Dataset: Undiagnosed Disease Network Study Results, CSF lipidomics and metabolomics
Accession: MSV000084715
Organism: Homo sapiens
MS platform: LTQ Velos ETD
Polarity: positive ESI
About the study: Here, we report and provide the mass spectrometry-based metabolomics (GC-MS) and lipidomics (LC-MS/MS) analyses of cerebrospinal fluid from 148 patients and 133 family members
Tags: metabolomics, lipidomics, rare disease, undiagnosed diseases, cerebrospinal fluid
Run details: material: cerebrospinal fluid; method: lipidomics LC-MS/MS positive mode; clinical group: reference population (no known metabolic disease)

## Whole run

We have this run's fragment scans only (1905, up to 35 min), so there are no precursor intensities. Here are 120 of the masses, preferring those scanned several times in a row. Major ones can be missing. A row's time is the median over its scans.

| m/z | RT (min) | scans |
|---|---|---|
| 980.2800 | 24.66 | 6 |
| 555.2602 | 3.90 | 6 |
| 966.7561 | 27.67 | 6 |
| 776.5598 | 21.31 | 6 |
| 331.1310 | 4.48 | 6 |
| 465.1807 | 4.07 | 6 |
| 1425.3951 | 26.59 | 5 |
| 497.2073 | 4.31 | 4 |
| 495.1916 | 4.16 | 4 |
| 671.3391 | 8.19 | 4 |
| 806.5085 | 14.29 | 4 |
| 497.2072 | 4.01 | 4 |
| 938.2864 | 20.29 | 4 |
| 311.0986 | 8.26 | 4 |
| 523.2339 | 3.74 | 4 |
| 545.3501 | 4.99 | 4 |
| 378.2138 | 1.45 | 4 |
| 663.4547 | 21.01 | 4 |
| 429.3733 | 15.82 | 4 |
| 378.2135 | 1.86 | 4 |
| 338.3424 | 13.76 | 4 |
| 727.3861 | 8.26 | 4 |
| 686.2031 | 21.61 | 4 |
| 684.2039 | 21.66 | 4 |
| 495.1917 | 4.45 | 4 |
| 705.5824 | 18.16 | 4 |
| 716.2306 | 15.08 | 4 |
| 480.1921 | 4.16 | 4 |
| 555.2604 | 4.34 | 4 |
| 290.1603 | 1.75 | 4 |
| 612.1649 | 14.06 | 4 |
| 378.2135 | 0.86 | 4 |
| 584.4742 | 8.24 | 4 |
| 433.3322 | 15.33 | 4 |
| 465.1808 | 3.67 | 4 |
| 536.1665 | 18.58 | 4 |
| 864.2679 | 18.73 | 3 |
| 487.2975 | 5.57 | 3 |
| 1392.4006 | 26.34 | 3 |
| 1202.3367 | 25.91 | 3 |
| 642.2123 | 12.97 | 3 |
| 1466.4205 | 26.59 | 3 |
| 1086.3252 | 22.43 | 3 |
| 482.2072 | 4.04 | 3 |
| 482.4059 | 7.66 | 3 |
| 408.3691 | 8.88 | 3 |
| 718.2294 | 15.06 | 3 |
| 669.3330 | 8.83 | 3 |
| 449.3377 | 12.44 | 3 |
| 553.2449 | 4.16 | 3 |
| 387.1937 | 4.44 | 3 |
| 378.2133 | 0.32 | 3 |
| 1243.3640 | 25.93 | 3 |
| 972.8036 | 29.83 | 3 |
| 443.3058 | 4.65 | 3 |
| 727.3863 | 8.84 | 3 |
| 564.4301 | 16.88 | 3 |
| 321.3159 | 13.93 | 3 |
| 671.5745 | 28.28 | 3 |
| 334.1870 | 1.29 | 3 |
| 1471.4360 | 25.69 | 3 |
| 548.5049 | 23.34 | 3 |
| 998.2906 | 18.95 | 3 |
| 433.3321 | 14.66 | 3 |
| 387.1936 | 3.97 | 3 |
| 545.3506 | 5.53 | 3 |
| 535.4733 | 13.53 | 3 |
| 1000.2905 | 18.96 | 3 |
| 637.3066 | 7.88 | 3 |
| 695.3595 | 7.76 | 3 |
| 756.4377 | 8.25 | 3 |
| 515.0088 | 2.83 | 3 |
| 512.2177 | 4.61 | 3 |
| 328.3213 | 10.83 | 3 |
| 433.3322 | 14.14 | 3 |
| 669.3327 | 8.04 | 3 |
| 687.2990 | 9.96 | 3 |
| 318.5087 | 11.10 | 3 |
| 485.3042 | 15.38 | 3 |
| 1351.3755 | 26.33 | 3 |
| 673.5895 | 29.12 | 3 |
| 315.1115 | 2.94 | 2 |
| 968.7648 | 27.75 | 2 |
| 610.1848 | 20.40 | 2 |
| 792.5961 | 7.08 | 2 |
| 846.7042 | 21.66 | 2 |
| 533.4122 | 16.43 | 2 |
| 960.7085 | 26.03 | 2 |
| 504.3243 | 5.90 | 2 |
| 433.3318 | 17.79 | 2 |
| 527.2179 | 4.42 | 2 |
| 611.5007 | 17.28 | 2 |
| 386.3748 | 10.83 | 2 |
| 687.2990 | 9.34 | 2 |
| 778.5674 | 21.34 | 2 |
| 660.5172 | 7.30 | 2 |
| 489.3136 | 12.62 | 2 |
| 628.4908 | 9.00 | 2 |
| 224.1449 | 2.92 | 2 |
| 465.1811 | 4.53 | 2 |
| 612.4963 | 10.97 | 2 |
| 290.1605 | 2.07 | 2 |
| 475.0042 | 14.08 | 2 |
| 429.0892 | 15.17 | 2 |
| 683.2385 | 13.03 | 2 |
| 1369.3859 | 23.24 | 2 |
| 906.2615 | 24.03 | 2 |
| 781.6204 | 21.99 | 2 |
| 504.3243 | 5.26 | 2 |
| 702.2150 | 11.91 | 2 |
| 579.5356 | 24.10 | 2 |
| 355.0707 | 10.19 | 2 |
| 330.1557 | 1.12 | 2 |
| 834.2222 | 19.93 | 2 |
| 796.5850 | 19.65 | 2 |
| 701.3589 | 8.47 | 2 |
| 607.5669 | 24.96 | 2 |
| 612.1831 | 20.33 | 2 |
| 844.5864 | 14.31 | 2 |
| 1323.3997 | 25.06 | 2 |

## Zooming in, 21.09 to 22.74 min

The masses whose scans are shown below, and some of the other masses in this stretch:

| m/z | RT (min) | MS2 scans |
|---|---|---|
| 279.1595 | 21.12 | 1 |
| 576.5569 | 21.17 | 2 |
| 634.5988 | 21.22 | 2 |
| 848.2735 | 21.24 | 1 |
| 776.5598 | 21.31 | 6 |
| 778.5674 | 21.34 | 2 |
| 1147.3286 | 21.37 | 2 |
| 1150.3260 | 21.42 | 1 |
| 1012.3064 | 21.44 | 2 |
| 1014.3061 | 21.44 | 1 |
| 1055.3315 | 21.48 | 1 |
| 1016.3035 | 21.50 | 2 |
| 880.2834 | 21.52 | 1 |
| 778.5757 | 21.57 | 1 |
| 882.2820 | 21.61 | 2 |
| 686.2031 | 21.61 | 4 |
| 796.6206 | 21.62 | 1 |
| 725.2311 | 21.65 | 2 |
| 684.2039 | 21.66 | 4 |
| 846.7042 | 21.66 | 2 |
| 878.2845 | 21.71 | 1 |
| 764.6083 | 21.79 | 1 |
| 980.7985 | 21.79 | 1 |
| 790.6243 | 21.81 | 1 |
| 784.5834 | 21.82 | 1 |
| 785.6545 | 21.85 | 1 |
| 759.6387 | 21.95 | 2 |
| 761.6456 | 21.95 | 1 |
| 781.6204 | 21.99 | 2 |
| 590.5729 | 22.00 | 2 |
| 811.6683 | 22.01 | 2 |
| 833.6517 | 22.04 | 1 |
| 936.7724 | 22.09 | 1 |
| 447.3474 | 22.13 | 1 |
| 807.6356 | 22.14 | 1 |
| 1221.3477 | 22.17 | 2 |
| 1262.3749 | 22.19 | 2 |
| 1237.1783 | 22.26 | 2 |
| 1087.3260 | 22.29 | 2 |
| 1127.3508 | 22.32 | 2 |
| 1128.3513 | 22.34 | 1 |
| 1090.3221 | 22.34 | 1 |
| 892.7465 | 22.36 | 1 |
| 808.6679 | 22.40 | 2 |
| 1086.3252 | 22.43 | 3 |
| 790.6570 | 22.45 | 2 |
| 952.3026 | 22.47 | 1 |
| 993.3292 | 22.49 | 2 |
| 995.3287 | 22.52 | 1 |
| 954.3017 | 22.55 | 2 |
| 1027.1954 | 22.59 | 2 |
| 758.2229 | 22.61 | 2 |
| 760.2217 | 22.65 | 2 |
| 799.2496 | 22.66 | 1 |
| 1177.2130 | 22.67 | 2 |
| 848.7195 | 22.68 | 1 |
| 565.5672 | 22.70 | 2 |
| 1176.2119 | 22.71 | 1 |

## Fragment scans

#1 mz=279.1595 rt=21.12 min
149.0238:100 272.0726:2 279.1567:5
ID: C16H23O4+; most likely C16H22O4 as [M+H]+. No structure assigned. (p = 0.81).
Annotated peaks:
- m/z 149.0238 C8H5O3+ (C8H18O lost)
- m/z 279.1567 precursor

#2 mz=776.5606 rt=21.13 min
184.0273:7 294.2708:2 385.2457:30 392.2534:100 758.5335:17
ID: Best ion formula, uncertain: C45H79NO7P+. (p = 0.60)

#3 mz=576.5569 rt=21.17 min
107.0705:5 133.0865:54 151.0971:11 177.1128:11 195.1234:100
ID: C34H74NO5+; most likely C34H70O5 as [M+NH4]+. No structure assigned. (p = 0.80).
Possible structures for C34H70O5 [M+NH4]+ (probability):
- 0.15 CCCCCCCCCCCCCCCCCCCCCCCCCCOCCOCCOCCOCCO (in silico)
- 0.05 CCCCCCCCCCCCCOCCOCCOCCOCCOCCCCCCCCCCCCC
- 0.80 something else
Annotated peaks:
- m/z 107.0705 C4H11O3+
- m/z 151.0971 C6H15O4+
- m/z 195.1234 C8H19O5+

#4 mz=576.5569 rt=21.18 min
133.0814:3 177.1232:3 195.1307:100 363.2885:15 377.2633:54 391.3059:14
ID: Best ion formula, uncertain: C34H74NO5+. This scan alone may not settle the call. Much of the strong signal is not assigned to this ion.

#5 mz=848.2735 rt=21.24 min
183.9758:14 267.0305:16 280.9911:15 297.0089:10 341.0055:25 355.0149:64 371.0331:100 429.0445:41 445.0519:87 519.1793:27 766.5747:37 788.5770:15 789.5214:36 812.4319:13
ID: Likely siloxane background ion. This scan alone may not settle the call. (p = 0.93)

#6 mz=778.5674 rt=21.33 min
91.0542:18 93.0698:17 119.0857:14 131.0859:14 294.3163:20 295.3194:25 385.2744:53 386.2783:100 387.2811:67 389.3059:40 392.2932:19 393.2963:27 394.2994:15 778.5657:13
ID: Low-mass fragments fit 131.0859 C10H11+, 119.0857 C9H11+.

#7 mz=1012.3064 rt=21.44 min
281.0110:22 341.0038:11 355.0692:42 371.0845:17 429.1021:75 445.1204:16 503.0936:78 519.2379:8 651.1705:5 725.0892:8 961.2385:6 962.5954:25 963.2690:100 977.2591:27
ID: Likely siloxane background ion. This scan alone may not settle the call. (p = 0.93)

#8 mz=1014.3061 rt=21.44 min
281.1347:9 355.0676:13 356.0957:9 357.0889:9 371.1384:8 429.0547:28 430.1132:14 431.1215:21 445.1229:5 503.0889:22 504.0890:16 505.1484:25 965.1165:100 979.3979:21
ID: Likely siloxane background ion. This scan alone may not settle the call. (p = 0.93)

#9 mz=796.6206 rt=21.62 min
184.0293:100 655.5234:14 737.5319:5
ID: Best ion formula, uncertain: C46H87NO7P+. (p = 0.53)

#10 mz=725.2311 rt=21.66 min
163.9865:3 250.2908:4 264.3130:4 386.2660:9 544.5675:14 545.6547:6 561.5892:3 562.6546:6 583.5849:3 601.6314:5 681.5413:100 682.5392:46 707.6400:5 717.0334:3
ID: Best ion formula, uncertain: C33H41O18+. This scan alone may not settle the call. Much of the strong signal is not assigned to this ion.

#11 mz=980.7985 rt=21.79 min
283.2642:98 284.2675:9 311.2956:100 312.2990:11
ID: [M+NH4]+ of C54H106O13; a weak lead is CCCCCCCCCCCCCCCCCC(=O)OCCOCCOCCOCCOCCOCCOCCOCCOCCOCCOC(=O)CCCCCCCCCCCCCCC or something close to it. (p = 0.69).
Annotated peaks:
- m/z 283.2642 C18H35O2+
- m/z 311.2956 C20H39O2+

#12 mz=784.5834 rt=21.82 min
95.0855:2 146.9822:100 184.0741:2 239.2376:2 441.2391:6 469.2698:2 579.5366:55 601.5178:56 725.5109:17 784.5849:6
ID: Best ion formula, uncertain: C42H84NNaO8P+. (p = 0.63). Class: Glycerophospholipids.
Annotated peaks:
- m/z 146.9822 C2H5NaO4P+
- m/z 441.2391 C21H39NaO6P+
- m/z 725.5109 C39H75NaO8P+ (C3H9N lost)
- m/z 784.5849 precursor

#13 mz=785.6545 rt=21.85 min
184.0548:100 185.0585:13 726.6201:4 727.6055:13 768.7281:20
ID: Best ion formula, uncertain: C45H90N2O6P+. This scan alone may not settle the call. Much of the strong signal is not assigned to this ion.

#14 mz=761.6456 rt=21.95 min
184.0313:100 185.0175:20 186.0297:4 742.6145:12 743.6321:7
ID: Best ion formula, uncertain: C43H88N2O6P+. What was isolated is the M+2 isotope of that ion. (p = 0.58)

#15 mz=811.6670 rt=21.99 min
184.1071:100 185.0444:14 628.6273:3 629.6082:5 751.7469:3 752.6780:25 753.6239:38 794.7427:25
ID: Best ion formula, uncertain: C47H92N2O6P+. This scan alone may not settle the call. Much of the strong signal is not assigned to this ion.

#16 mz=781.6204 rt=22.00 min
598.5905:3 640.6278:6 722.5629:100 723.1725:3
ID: C43H87N2NaO6P+; most likely C43H87N2O6P as [M+Na]+. No structure assigned. This scan alone may not settle the call. (p = 0.90)

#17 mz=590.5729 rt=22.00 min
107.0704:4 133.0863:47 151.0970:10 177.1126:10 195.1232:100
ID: Best ion formula, uncertain: C35H76NO5+. (p = 0.54).
Annotated peaks:
- m/z 107.0704 C4H11O3+
- m/z 151.0970 C6H15O4+
- m/z 195.1232 C8H19O5+

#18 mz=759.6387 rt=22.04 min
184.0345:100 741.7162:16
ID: Elutes with scan 16, and the two masses fit one molecule, C43H87N2O6P, as [M+Na]+ there and [M+H]+ here. That would make the ion C43H88N2O6P+.

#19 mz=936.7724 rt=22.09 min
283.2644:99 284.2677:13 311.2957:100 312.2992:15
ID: [M+NH4]+ of C52H102O12; probably CCCCCCCCCCCCCCCCCC(=O)OCCOCCOCCOCCOCCOCCOCCOCCOCCOC(=O)CCCCCCCCCCCCCCC or a near isomer. (p = 0.75). Class: Glycerolipids.
Annotated peaks:
- m/z 283.2644 C18H35O2+
- m/z 311.2957 C20H39O2+

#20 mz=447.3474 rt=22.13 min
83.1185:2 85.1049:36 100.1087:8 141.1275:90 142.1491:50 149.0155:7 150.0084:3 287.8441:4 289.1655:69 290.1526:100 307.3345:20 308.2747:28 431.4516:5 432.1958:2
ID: Best ion formula, uncertain: C28H47O4+.

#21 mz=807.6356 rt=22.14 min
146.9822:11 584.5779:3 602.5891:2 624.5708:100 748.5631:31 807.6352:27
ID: A weak lead: SM 40:2;O2, C45H89N2O6P, [M+Na]+. (p = 0.51).
Annotated peaks:
- m/z 146.9822 C2H5NaO4P+
- m/z 748.5631 C42H80NNaO6P+ (C3H9N lost)
- m/z 807.6352 precursor

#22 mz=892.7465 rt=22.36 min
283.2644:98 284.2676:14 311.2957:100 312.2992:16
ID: [M+NH4]+ of C50H98O11; probably CCCCCCCCCCCCCCCCCC(=O)OCCOCCOCCOCCOCCOCCOCCOCCOC(=O)CCCCCCCCCCCCCCC or a near isomer. (p = 0.75).
Annotated peaks:
- m/z 283.2644 C18H35O2+
- m/z 311.2957 C20H39O2+

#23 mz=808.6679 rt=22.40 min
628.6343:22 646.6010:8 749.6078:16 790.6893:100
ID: Ion formula C48H90NO8+; adduct and structure open. This scan alone may not settle the call. Much of the strong signal is not assigned to this ion.

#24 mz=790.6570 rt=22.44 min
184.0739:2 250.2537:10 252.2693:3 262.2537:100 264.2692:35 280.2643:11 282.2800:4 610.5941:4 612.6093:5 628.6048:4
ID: A weak lead: HexCer 42:3;O2, C48H89NO8, [M+H-H2O]+. (p = 0.57).
Annotated peaks:
- m/z 250.2537 C17H32N+
- m/z 262.2537 C18H32N+
- m/z 264.2692 C18H34N+
- m/z 280.2643 C18H34NO+
- m/z 610.5941 C42H76NO+ (C6H12O6 lost)
- m/z 612.6093 C42H78NO+ (C6H10O6 lost)

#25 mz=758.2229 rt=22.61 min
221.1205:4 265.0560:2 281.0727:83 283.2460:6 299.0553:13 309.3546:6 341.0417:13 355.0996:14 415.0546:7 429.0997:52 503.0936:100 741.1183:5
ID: Likely siloxane background ion. This scan alone may not settle the call. (p = 0.93)

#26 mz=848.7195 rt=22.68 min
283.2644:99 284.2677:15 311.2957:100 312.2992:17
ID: [M+NH4]+ of C48H94O10; probably CCCCCCCCCCCCCCCCCC(=O)OCCOCCOCCOCCOCCOCCOCCOC(=O)CCCCCCCCCCCCCCC or a near isomer. (p = 0.75).
Annotated peaks:
- m/z 283.2644 C18H35O2+
- m/z 311.2957 C20H39O2+

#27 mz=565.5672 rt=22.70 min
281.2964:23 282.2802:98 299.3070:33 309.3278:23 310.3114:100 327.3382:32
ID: [M+H]+ of C36H72N2O2; probably N-[2-(hexadecanoylamino)ethyl]octadecanamide, CCCCCCCCCCCCCCCCCC(=O)NCCNC(=O)CCCCCCCCCCCCCCC or a near isomer. (p = 0.73).
Annotated peaks:
- m/z 281.2964 C18H37N2+
- m/z 282.2802 C18H36NO+
- m/z 299.3070 C18H39N2O+
- m/z 309.3278 C20H41N2+
- m/z 310.3114 C20H40NO+
- m/z 327.3382 C20H43N2O+

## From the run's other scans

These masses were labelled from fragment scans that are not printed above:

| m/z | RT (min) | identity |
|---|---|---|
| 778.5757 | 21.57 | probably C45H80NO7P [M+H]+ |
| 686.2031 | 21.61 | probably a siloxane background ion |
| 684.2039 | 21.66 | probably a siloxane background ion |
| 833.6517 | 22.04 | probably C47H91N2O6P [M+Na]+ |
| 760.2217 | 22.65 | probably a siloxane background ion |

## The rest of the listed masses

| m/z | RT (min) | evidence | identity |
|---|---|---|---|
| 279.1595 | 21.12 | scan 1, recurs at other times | probably C16H22O4 [M+H]+ (perhaps background, or a peak's tail) |
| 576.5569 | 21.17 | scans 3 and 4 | probably C34H70O5 [M+NH4]+ |
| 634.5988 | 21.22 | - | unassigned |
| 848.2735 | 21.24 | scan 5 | probably a siloxane background ion |
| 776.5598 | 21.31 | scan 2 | tentatively C45H79NO7P+ |
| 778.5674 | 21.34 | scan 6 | unassigned |
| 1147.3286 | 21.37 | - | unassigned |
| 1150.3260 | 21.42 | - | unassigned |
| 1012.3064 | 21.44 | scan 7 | probably a siloxane background ion |
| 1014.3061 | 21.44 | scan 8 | probably a siloxane background ion |
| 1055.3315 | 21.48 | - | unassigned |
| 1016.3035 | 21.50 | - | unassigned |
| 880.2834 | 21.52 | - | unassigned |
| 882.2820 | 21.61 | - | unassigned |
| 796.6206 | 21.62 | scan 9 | tentatively C46H87NO7P+ |
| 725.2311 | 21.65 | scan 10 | tentatively C33H41O18+ (the spectrum may be mixed) |
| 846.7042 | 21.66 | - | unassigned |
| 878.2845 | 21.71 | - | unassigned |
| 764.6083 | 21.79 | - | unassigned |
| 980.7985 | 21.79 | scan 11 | tentatively CCCCCCCCCCCCCCCCCC(=O)OCCOCCOCCOCCOCCOCCOCCOCCOCCOCCOC(=O)CCCCCCCCCCCCCCC or an isomer, C54H106O13 [M+NH4]+, usually a lab contaminant |
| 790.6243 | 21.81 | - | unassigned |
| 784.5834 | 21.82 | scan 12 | tentatively C42H84NNaO8P+ |
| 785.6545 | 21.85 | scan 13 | tentatively C45H90N2O6P+ (the spectrum may be mixed) |
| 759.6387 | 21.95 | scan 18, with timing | probably [M+H]+ of the molecule that gives 781.6204 (C43H87N2O6P) |
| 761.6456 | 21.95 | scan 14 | perhaps an isotope peak of C43H88N2O6P+ |
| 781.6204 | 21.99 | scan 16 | probably C43H87N2O6P [M+Na]+ |
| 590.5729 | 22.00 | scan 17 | tentatively C35H76NO5+ |
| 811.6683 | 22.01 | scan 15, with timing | probably [M+H]+ of the molecule that gives 833.6517 (C47H91N2O6P) |
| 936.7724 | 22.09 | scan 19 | likely CCCCCCCCCCCCCCCCCC(=O)OCCOCCOCCOCCOCCOCCOCCOCCOCCOC(=O)CCCCCCCCCCCCCCC or an isomer, C52H102O12 [M+NH4]+, usually a lab contaminant |
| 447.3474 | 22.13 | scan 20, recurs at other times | tentatively C28H47O4+ (perhaps background, or a peak's tail) |
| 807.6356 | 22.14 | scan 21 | tentatively SM 40:2;O2, C45H89N2O6P [M+Na]+ |
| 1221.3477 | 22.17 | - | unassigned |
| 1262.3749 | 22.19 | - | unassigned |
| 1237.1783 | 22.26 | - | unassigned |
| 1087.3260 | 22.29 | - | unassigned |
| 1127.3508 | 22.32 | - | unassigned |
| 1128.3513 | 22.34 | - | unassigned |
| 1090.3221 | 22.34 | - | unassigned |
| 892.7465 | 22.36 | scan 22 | likely CCCCCCCCCCCCCCCCCC(=O)OCCOCCOCCOCCOCCOCCOCCOCCOC(=O)CCCCCCCCCCCCCCC or an isomer, C50H98O11 [M+NH4]+, usually a lab contaminant |
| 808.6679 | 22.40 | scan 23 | probably C48H90NO8+ (the spectrum may be mixed) |
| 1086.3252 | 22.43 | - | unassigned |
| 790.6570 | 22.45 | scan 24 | tentatively HexCer 42:3;O2, C48H89NO8 [M+H-H2O]+ |
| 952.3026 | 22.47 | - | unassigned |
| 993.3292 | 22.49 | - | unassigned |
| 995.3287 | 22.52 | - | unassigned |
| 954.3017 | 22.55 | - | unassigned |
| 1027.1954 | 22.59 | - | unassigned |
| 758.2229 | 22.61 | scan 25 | probably a siloxane background ion |
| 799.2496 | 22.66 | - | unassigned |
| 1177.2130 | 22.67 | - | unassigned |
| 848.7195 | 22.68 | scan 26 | likely CCCCCCCCCCCCCCCCCC(=O)OCCOCCOCCOCCOCCOCCOCCOC(=O)CCCCCCCCCCCCCCC or an isomer, C48H94O10 [M+NH4]+, usually a lab contaminant |
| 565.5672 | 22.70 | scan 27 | likely N-[2-(hexadecanoylamino)ethyl]octadecanamide or an isomer, C36H72N2O2 [M+H]+, usually a lab contaminant |
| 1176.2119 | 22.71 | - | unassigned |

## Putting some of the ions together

- At 21.99 min, 2 masses probably come from one molecule, C43H87N2O6P: 781.6204 [M+Na]+ and 759.6387 [M+H]+.
- At 22.04 min, 2 masses probably come from one molecule, C47H91N2O6P: 833.6517 [M+Na]+ and 811.6683 [M+H]+.